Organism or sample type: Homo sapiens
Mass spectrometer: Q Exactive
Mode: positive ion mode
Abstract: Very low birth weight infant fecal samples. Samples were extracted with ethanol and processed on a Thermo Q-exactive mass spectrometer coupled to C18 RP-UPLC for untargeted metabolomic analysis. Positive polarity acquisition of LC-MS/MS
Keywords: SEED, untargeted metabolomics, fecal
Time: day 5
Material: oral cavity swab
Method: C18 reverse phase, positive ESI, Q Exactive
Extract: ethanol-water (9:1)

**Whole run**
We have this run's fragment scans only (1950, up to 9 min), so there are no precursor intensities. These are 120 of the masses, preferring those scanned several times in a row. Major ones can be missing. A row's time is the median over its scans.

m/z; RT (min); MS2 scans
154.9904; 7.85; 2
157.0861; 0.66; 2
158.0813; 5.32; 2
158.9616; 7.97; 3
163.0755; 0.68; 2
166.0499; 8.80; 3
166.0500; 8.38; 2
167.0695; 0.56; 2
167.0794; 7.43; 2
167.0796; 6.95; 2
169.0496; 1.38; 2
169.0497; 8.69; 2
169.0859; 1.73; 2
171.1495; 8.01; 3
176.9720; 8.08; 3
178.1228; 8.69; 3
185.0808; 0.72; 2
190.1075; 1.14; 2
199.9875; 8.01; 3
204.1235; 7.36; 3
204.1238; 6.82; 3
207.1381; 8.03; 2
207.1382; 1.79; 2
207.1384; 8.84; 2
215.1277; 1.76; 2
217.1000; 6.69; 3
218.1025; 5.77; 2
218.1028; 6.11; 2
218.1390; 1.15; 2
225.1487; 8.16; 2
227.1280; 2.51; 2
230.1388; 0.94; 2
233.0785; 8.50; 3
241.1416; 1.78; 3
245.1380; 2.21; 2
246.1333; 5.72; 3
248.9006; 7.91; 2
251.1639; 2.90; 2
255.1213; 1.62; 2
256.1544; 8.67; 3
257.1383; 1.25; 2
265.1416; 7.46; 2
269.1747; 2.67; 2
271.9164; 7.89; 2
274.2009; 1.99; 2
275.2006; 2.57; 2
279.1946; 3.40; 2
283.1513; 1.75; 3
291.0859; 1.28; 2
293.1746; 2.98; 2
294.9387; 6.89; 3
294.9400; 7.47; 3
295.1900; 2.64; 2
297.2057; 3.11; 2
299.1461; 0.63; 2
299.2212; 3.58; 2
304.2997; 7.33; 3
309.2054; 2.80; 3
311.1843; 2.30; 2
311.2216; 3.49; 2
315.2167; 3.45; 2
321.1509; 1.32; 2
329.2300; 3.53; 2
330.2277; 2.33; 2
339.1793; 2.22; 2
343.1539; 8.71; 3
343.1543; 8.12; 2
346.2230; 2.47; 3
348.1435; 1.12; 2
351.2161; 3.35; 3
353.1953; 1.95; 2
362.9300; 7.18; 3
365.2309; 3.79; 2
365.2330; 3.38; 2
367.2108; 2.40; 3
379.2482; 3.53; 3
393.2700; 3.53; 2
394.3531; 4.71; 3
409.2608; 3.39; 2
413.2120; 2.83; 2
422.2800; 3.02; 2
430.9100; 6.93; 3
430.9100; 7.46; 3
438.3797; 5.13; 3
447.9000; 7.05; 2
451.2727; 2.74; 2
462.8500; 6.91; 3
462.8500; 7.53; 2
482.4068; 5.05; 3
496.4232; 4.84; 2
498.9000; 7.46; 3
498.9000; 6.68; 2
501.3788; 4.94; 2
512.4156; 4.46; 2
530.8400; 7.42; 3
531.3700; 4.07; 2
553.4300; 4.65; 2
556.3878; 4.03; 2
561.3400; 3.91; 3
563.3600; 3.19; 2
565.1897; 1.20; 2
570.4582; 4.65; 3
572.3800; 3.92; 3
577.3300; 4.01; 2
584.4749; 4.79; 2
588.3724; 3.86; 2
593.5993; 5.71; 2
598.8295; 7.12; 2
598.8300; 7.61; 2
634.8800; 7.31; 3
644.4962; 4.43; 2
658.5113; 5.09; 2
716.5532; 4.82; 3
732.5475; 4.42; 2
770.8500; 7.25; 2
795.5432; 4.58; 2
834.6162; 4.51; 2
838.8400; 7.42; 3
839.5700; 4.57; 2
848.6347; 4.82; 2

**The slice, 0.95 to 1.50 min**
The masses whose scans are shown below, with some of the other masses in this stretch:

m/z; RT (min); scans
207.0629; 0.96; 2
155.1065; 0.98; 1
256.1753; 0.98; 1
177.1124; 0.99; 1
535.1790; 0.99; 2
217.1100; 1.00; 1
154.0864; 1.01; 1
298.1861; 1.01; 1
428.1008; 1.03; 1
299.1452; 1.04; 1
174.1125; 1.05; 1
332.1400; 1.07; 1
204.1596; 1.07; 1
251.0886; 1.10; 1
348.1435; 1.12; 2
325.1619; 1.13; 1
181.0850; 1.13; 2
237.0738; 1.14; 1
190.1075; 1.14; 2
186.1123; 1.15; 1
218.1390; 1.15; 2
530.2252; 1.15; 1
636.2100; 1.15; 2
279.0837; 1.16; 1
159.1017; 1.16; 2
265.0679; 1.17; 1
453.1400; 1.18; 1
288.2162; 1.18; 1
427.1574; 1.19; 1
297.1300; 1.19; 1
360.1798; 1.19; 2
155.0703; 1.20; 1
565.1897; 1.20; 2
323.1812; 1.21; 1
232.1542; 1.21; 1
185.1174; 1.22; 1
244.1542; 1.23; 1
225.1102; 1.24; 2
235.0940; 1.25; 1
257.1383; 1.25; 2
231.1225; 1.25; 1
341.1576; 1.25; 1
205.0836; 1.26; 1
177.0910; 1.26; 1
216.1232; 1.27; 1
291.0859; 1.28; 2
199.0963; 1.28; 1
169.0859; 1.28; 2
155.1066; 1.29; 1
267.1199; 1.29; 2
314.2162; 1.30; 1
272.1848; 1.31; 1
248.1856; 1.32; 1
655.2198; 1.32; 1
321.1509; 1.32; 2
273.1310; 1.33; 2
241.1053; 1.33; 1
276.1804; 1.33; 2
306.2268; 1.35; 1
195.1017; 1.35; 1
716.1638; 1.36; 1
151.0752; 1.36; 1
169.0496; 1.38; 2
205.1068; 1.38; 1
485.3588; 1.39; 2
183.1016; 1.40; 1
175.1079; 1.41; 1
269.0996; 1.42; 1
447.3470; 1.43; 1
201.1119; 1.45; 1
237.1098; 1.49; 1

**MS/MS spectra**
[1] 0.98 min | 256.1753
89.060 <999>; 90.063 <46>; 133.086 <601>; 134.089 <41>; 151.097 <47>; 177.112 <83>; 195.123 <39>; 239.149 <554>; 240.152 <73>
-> [M+NH4]+ of C10H22O6: pentaethylene glycol, OCCOCCOCCOCCOCCO.
Chance of each structure for C10H22O6 [M+NH4]+:
  pentaethylene glycol, OCCOCCOCCOCCOCCO, p=0.91
  not listed, p=0.09
Peaks:
  89.060 C4H9O2+
  133.086 C6H13O3+
  151.097 C6H15O4+
  177.112 C8H17O4+
  239.149 C10H23O6+

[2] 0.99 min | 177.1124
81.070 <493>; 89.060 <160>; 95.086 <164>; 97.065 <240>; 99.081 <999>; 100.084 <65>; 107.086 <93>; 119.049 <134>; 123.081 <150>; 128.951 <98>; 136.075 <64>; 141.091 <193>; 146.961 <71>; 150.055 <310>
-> C8H17O4+; most likely C8H16O4 as [M+H]+. No structure assigned.
Peaks:
  81.070 C6H9+
  89.060 C4H9O2+
  95.086 C7H11+
  97.065 C6H9O+
  99.081 C6H11O+
  141.091 C8H13O2+

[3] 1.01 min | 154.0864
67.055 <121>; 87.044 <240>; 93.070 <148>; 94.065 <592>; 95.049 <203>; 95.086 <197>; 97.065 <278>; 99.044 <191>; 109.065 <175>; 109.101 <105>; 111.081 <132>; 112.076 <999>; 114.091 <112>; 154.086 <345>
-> Composition C8H12NO2+; not identified further.
Peaks:
  67.055 C5H7+
  87.044 C4H7O2+
  93.070 C7H9+
  94.065 C6H8N+
  95.049 C6H7O+
  95.086 C7H11+
  97.065 C6H9O+
  99.044 C5H7O2+
  109.065 C7H9O+
  111.081 C7H11O+
  112.076 C6H10NO+
  154.086 C8H12NO2+ precursor

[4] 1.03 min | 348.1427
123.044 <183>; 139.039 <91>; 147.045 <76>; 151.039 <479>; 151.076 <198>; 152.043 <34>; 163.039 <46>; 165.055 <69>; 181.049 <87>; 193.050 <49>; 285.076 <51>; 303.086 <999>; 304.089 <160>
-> Composition C18H22NO6+; not identified further. Class: Flavonoids.
Peaks:
  123.044 C7H7O2+
  139.039 C7H7O3+
  147.045 C9H7O2+
  151.039 C8H7O3+
  151.076 C9H11O2+
  163.039 C9H7O3+
  165.055 C9H9O3+
  181.049 C9H9O4+
  193.050 C10H9O4+
  285.076 C16H13O5+
  303.086 C16H15O6+

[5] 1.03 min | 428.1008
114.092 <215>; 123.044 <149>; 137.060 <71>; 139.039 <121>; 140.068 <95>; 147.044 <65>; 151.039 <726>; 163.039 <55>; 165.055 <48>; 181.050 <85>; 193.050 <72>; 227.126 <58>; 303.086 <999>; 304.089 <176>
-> By mass alone: 139.039 C7H7O3+, 123.044 C7H7O2+, 114.092 C6H12NO+. Candidate ion formulas, none certain: C21H19ClN3O5+ 0.09. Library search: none.

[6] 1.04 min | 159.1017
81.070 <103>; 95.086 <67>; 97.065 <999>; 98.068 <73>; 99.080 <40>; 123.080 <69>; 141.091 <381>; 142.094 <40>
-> C8H15O3+; most likely C8H14O3 as [M+H]+. No structure assigned.
Peaks:
  81.070 C6H9+
  95.086 C7H11+
  97.065 C6H9O+
  141.091 C8H13O2+

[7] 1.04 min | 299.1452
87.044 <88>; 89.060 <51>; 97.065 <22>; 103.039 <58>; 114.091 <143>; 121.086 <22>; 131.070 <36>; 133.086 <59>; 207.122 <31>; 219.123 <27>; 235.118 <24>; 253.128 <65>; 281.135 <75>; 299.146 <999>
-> Formula C10H22N2O8 ([M+H]+), rings plus double bonds: 1. No structure assigned.
Peaks:
  87.044 C4H7O2+
  89.060 C4H9O2+
  97.065 C6H9O+
  103.039 C4H7O3+
  114.091 C6H12NO+
  121.086 C5H13O3+
  131.070 C6H11O3+
  133.086 C6H13O3+
  207.122 C9H19O5+
  281.135 C10H21N2O7+
  299.146 C10H23N2O8+ precursor

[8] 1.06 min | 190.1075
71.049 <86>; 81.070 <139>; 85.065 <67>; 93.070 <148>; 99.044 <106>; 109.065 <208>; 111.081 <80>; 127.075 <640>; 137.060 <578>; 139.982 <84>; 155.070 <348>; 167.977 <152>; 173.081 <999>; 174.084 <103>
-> Composition C8H16NO4+; not identified further.
Peaks:
  71.049 C4H7O+
  81.070 C6H9+
  85.065 C5H9O+
  93.070 C7H9+
  99.044 C5H7O2+
  109.065 C7H9O+
  111.081 C7H11O+
  127.075 C7H11O2+
  137.060 C8H9O2+
  155.070 C8H11O3+
  173.081 C8H13O4+

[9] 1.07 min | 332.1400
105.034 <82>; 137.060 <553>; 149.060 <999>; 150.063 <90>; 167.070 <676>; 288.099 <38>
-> Candidate ion formulas, none certain: C18H23NO3P+ 0.12; C19H23ClNO2+ 0.10. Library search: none.

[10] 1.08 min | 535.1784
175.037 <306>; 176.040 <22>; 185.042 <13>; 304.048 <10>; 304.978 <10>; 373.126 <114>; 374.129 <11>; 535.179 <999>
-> Composition C24H32NaO12+; not identified further.
Peaks:
  175.037 C8H8NaO3+
  185.042 C6H10NaO5+
  373.126 C18H22NaO7+
  535.179 C24H32NaO12+ precursor

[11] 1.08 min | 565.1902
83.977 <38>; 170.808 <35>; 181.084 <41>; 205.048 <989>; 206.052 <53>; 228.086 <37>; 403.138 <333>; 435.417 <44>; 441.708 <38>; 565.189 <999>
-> C25H34NaO13+; most likely C25H34O13 as [M+Na]+. No structure assigned.
Peaks:
  181.084 C8H14NaO3+
  205.048 C9H10NaO4+
  565.189 C25H34NaO13+ precursor

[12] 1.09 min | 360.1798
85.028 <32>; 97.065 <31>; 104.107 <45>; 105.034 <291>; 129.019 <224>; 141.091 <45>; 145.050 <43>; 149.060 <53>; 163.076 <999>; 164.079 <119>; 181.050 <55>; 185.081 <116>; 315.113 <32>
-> C20H26NO5+; most likely C20H22O5 as [M+NH4]+. No structure assigned. Class: Benzene and substituted derivatives.
Peaks:
  105.034 C7H5O+
  129.019 C5H5O4+
  141.091 C8H13O2+
  145.050 C6H9O4+
  149.060 C9H9O2+
  163.076 C10H11O2+
  181.050 C9H9O4+
  185.081 C9H13O4+

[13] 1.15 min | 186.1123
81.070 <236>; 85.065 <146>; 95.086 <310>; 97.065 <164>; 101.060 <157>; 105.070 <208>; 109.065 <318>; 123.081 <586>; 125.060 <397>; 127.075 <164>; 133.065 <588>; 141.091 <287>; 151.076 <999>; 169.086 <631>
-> Composition C9H16NO3+; not identified further.
Peaks:
  81.070 C6H9+
  85.065 C5H9O+
  95.086 C7H11+
  97.065 C6H9O+
  101.060 C5H9O2+
  105.070 C8H9+
  109.065 C7H9O+
  125.060 C7H9O2+
  127.075 C7H11O2+
  133.065 C9H9O+
  141.091 C8H13O2+
  151.076 C9H11O2+
  169.086 C9H13O3+

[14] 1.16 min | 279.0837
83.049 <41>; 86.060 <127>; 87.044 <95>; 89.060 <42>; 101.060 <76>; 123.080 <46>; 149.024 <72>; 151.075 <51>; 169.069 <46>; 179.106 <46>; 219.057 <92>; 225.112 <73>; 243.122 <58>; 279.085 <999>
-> Tentative composition C12H16NaO6+. This scan alone may not settle the call.
Chance of each structure for C12H16O6 [M+Na]+:
  phenylglucoside, OCC1OC(Oc2ccccc2)C(O)C(O)C1O, p=0.24
  not listed, p=0.76
Peaks:
  83.049 C5H7O+
  87.044 C4H7O2+
  89.060 C4H9O2+
  101.060 C5H9O2+
  149.024 C8H5O3+
  151.075 C9H11O2+
  279.085 C12H16NaO6+ precursor

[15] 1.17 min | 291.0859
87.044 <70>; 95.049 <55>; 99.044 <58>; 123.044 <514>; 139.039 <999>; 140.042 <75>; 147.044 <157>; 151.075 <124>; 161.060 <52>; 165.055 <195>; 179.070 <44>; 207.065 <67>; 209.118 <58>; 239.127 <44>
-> Level 3: C15H14O6 | [M+H]+ | epicatechin or isomer | c1c(O)cc2c(c1O)CC(O)C(c1ccc(O)c(O)c1)O2 Alternative with the same formula: 3`,4,4`,5,7-Pentahydroxyflavan (Oc1cc(O)c2c(c1)OC(c1ccc(O)c(O)c1)CC2O).
Peaks:
  95.049 C6H7O+
  123.044 C7H7O2+
  139.039 C7H7O3+
  147.044 C9H7O2+
  161.060 C10H9O2+
  165.055 C9H9O3+
  179.070 C10H11O3+
  207.065 C11H11O4+

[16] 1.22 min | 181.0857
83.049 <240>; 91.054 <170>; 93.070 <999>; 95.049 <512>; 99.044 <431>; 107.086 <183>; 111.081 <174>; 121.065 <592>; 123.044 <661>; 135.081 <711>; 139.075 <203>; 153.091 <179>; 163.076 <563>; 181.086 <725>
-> Composition C10H13O3+; not identified further.
Peaks:
  83.049 C5H7O+
  91.054 C7H7+
  93.070 C7H9+
  95.049 C6H7O+
  99.044 C5H7O2+
  107.086 C8H11+
  111.081 C7H11O+
  121.065 C8H9O+
  123.044 C7H7O2+
  135.081 C9H11O+
  139.075 C8H11O2+
  153.091 C9H13O2+
  163.076 C10H11O2+
  181.086 C10H13O3+ precursor

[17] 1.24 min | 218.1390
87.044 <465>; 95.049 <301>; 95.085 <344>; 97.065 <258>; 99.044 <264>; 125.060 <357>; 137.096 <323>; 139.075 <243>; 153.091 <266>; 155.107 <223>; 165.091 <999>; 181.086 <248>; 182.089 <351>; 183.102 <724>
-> C10H20NO4+; most likely C10H16O4 as [M+NH4]+. No structure assigned.
Peaks:
  87.044 C4H7O2+
  95.049 C6H7O+
  95.085 C7H11+
  97.065 C6H9O+
  99.044 C5H7O2+
  125.060 C7H9O2+
  137.096 C9H13O+
  139.075 C8H11O2+
  153.091 C9H13O2+
  155.107 C9H15O2+
  165.091 C10H13O2+
  183.102 C10H15O3+

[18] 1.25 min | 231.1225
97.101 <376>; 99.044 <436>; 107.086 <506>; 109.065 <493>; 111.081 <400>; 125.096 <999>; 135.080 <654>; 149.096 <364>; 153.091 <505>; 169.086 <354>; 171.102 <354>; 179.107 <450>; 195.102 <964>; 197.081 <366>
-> C11H19O5+; most likely C11H18O5 as [M+H]+. No structure assigned.
Peaks:
  97.101 C7H13+
  99.044 C5H7O2+
  107.086 C8H11+
  109.065 C7H9O+
  111.081 C7H11O+
  135.080 C9H11O+
  149.096 C10H13O+
  153.091 C9H13O2+
  169.086 C9H13O3+
  171.102 C9H15O3+
  195.102 C11H15O3+
  197.081 C10H13O4+

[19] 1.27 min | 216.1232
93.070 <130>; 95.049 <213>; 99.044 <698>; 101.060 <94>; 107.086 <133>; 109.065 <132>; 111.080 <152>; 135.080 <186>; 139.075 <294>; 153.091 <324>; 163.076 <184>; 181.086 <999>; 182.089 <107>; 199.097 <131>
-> C10H18NO4+; most likely C10H14O4 as [M+NH4]+. No structure assigned.
Chance of each structure for C10H14O4 [M+NH4]+:
  1-(2-methyl-5-oxooxolan-2-yl)pentane-1,4-dione, CC(=O)CCC(=O)C1(C)CCC(=O)O1, p=0.23
  CC1C2OC3(C)CC(=O)C1CC3(O)O2, p=0.03
  not listed, p=0.74
Peaks:
  93.070 C7H9+
  95.049 C6H7O+
  99.044 C5H7O2+
  101.060 C5H9O2+
  107.086 C8H11+
  109.065 C7H9O+
  111.080 C7H11O+
  135.080 C9H11O+
  139.075 C8H11O2+
  153.091 C9H13O2+
  163.076 C10H11O2+
  181.086 C10H13O3+
  199.097 C10H15O4+

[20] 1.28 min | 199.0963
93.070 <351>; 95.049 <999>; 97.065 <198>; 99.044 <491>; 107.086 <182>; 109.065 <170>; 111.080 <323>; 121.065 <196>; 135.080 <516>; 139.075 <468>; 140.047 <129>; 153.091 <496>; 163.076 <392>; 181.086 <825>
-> Comes out with scan 19, and together they fit one molecule, C10H14O4, as [M+NH4]+ there and [M+H]+ here. So this ion is probably C10H15O4+.
Peaks:
  93.070 C7H9+
  95.049 C6H7O+
  97.065 C6H9O+
  99.044 C5H7O2+
  107.086 C8H11+
  109.065 C7H9O+
  111.080 C7H11O+
  121.065 C8H9O+
  135.080 C9H11O+
  139.075 C8H11O2+
  140.047 C7H8O3+•
  153.091 C9H13O2+
  163.076 C10H11O2+
  181.086 C10H13O3+

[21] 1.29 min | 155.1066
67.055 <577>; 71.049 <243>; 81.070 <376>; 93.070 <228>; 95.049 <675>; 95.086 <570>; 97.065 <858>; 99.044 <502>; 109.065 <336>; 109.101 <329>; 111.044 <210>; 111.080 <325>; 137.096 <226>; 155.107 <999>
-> Composition C9H15O2+; not identified further.
Peaks:
  67.055 C5H7+
  71.049 C4H7O+
  81.070 C6H9+
  93.070 C7H9+
  95.049 C6H7O+
  95.086 C7H11+
  97.065 C6H9O+
  99.044 C5H7O2+
  109.065 C7H9O+
  109.101 C8H13+
  111.044 C6H7O2+
  111.080 C7H11O+
  137.096 C9H13O+
  155.107 C9H15O2+ precursor

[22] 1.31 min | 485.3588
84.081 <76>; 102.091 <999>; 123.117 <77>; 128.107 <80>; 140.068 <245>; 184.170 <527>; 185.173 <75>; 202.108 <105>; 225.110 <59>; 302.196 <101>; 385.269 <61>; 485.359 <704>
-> C26H49N2O6+; most likely C26H48N2O6 as [M+H]+. No structure assigned.
Chance of each structure for C26H48N2O6 [M+H]+:
  CC1(C)CC(OC(=O)CCC(=O)OC2CC(C)(C)N(CCO)C(C)(C)C2)CC(C)(C)N1CCO, p=0.49
  CCON1C(C)(C)CC(OC(=O)CCC(=O)OC2CC(C)(C)N(OCC)C(C)(C)C2)CC1(C)C, p=0.05
  not listed, p=0.46
Peaks:
  84.081 C5H10N+
  102.091 C5H12NO+
  123.117 C9H15+
  128.107 C7H14NO+
  184.170 C11H22NO+
  202.108 C9H16NO4+
  302.196 C15H28NO5+
  385.269 C20H37N2O5+
  485.359 C26H49N2O6+ precursor

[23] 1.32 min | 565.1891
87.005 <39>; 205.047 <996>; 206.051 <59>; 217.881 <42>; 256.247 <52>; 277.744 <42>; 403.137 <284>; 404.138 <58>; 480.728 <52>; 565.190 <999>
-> C25H34NaO13+; most likely C25H34O13 as [M+Na]+. No structure assigned.
Peaks:
  205.047 C9H10NaO4+
  403.137 C19H24NaO8+
  565.190 C25H34NaO13+ precursor

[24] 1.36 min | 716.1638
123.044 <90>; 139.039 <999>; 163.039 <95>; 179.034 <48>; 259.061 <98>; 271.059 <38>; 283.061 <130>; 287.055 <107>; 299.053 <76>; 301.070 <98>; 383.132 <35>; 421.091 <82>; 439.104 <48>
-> By mass alone: 139.039 C7H7O3+, 123.044 C7H7O2+. No confident formula. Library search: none.

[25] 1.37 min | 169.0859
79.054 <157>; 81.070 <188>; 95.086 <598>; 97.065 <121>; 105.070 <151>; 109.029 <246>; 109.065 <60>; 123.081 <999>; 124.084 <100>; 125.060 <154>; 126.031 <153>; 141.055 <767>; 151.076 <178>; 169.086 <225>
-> Composition C9H13O3+; not identified further.
Peaks:
  79.054 C6H7+
  81.070 C6H9+
  95.086 C7H11+
  97.065 C6H9O+
  105.070 C8H9+
  109.029 C6H5O2+
  109.065 C7H9O+
  125.060 C7H9O2+
  126.031 C6H6O3+•
  141.055 C7H9O3+
  151.076 C9H11O2+
  169.086 C9H13O3+ precursor

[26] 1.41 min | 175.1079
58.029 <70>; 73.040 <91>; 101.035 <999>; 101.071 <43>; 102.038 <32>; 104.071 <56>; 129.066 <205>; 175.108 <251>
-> C7H15N2O3+; most likely C7H14N2O3 as [M+H]+. No structure assigned.
Chance of each structure for C7H14N2O3 [M+H]+:
  4,5-diethoxyimidazolidin-2-one, CCOC1NC(=O)NC1OCC, p=0.34
  not listed, p=0.66
Peaks:
  58.029 C2H4NO+
  73.040 C2H5N2O+
  101.035 C3H5N2O2+
  101.071 C4H9N2O+
  104.071 C4H10NO2+
  129.066 C5H9N2O2+
  175.108 C7H15N2O3+ precursor

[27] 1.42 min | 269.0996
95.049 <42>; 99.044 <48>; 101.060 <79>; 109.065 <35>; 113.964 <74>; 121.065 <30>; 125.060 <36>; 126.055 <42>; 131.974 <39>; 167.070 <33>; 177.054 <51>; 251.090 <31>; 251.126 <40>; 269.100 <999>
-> Composition C11H18NaO6+; not identified further. Another ion of the same compound would help confirm this.
Peaks:
  95.049 C6H7O+
  99.044 C5H7O2+
  101.060 C5H9O2+
  109.065 C7H9O+
  121.065 C8H9O+
  125.060 C7H9O2+
  167.070 C9H11O3+
  177.054 C10H9O3+
  251.090 C11H16NaO5+
  269.100 C11H18NaO6+ precursor

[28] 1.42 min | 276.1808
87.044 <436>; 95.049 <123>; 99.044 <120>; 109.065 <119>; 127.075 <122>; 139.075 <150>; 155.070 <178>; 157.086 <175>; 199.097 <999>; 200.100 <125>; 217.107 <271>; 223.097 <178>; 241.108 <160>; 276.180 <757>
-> Composition C13H26NO5+; not identified further.
Peaks:
  87.044 C4H7O2+
  95.049 C6H7O+
  99.044 C5H7O2+
  109.065 C7H9O+
  127.075 C7H11O2+
  139.075 C8H11O2+
  157.086 C8H13O3+
  199.097 C10H15O4+
  217.107 C10H17O5+
  276.180 C13H26NO5+ precursor

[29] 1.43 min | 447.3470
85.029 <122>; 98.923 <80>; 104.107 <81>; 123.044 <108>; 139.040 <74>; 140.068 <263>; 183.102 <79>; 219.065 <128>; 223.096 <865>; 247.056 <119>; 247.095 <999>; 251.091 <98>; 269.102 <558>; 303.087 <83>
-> By mass alone: 104.107 C5H14NO+, 85.029 C4H5O2+. No confident formula. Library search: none.

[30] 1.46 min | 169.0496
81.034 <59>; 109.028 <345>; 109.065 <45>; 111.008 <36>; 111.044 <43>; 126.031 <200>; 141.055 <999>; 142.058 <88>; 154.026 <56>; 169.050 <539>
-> Composition C8H9O4+; not identified further.
Peaks:
  81.034 C5H5O+
  109.028 C6H5O2+
  111.044 C6H7O2+
  126.031 C6H6O3+•
  141.055 C7H9O3+
  169.050 C8H9O4+ precursor

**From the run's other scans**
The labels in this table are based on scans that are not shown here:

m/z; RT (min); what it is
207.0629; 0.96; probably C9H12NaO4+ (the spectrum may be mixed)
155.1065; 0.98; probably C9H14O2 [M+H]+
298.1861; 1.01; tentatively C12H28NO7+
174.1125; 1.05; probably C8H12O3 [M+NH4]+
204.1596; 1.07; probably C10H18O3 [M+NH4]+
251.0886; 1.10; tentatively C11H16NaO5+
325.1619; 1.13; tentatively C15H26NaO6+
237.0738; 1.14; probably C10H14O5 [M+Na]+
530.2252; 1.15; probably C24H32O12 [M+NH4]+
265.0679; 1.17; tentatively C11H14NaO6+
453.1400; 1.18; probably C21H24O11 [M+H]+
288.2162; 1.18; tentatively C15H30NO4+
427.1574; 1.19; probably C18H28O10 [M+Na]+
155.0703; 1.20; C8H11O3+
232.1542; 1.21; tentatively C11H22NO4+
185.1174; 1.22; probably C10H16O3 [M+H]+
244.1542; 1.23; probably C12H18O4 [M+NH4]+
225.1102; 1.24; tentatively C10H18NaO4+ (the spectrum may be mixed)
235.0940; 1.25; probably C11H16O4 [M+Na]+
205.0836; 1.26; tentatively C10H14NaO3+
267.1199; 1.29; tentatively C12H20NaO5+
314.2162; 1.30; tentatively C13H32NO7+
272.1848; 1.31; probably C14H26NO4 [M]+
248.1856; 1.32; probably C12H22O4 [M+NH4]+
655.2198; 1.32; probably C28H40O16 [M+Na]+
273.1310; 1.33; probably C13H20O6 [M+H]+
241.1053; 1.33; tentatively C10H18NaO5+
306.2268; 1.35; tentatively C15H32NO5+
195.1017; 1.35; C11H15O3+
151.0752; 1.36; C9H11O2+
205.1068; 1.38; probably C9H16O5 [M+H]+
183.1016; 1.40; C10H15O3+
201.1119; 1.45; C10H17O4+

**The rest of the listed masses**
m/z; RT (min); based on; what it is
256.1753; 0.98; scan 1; pentaethylene glycol, C10H22O6 [M+NH4]+, usually a lab contaminant
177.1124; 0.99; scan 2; probably C8H16O4 [M+H]+
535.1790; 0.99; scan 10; C24H32NaO12+
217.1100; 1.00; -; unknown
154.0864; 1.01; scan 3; C8H12NO2+
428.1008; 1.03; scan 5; unknown
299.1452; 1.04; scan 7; probably C10H22N2O8 [M+H]+
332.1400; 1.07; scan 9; unknown
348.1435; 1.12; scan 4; C18H22NO6+
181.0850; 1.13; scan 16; C10H13O3+
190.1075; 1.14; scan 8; C8H16NO4+
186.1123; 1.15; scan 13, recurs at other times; C9H16NO3+ (perhaps background, or a peak's tail)
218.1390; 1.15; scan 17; probably C10H16O4 [M+NH4]+
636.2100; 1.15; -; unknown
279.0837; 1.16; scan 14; tentatively C12H16NaO6+
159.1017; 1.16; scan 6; probably C8H14O3 [M+H]+
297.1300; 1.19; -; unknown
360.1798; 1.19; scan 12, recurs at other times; probably C20H22O5 [M+NH4]+ (perhaps background, or a peak's tail)
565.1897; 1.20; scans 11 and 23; probably C25H34O13 [M+Na]+
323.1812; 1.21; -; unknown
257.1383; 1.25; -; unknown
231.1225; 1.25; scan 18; probably C11H18O5 [M+H]+
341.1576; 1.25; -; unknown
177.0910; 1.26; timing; probably [M+H-2H2O]+ of the molecule that gives 235.0940 (C11H16O4)
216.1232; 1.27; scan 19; probably C10H14O4 [M+NH4]+
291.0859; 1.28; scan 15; tentatively epicatechin or an isomer, C15H14O6 [M+H]+
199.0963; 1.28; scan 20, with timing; probably [M+H]+ of the molecule that gives 216.1232 (C10H14O4)
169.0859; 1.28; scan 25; C9H13O3+
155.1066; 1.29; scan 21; C9H15O2+
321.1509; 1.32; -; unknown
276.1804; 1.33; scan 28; C13H26NO5+
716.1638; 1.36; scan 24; unknown
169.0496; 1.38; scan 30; C8H9O4+
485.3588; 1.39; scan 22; probably C26H48N2O6 [M+H]+
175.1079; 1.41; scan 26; probably C7H14N2O3 [M+H]+
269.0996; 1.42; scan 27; probably C11H18NaO6+
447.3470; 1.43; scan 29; unknown
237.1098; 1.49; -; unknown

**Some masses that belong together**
- At 1.25 min, 2 masses probably come from one molecule, C11H16O4: 235.0940 [M+Na]+ and 177.0910 [M+H-2H2O]+.
- At 1.27 min, 2 masses probably come from one molecule, C10H14O4: 216.1232 [M+NH4]+ and 199.0963 [M+H]+.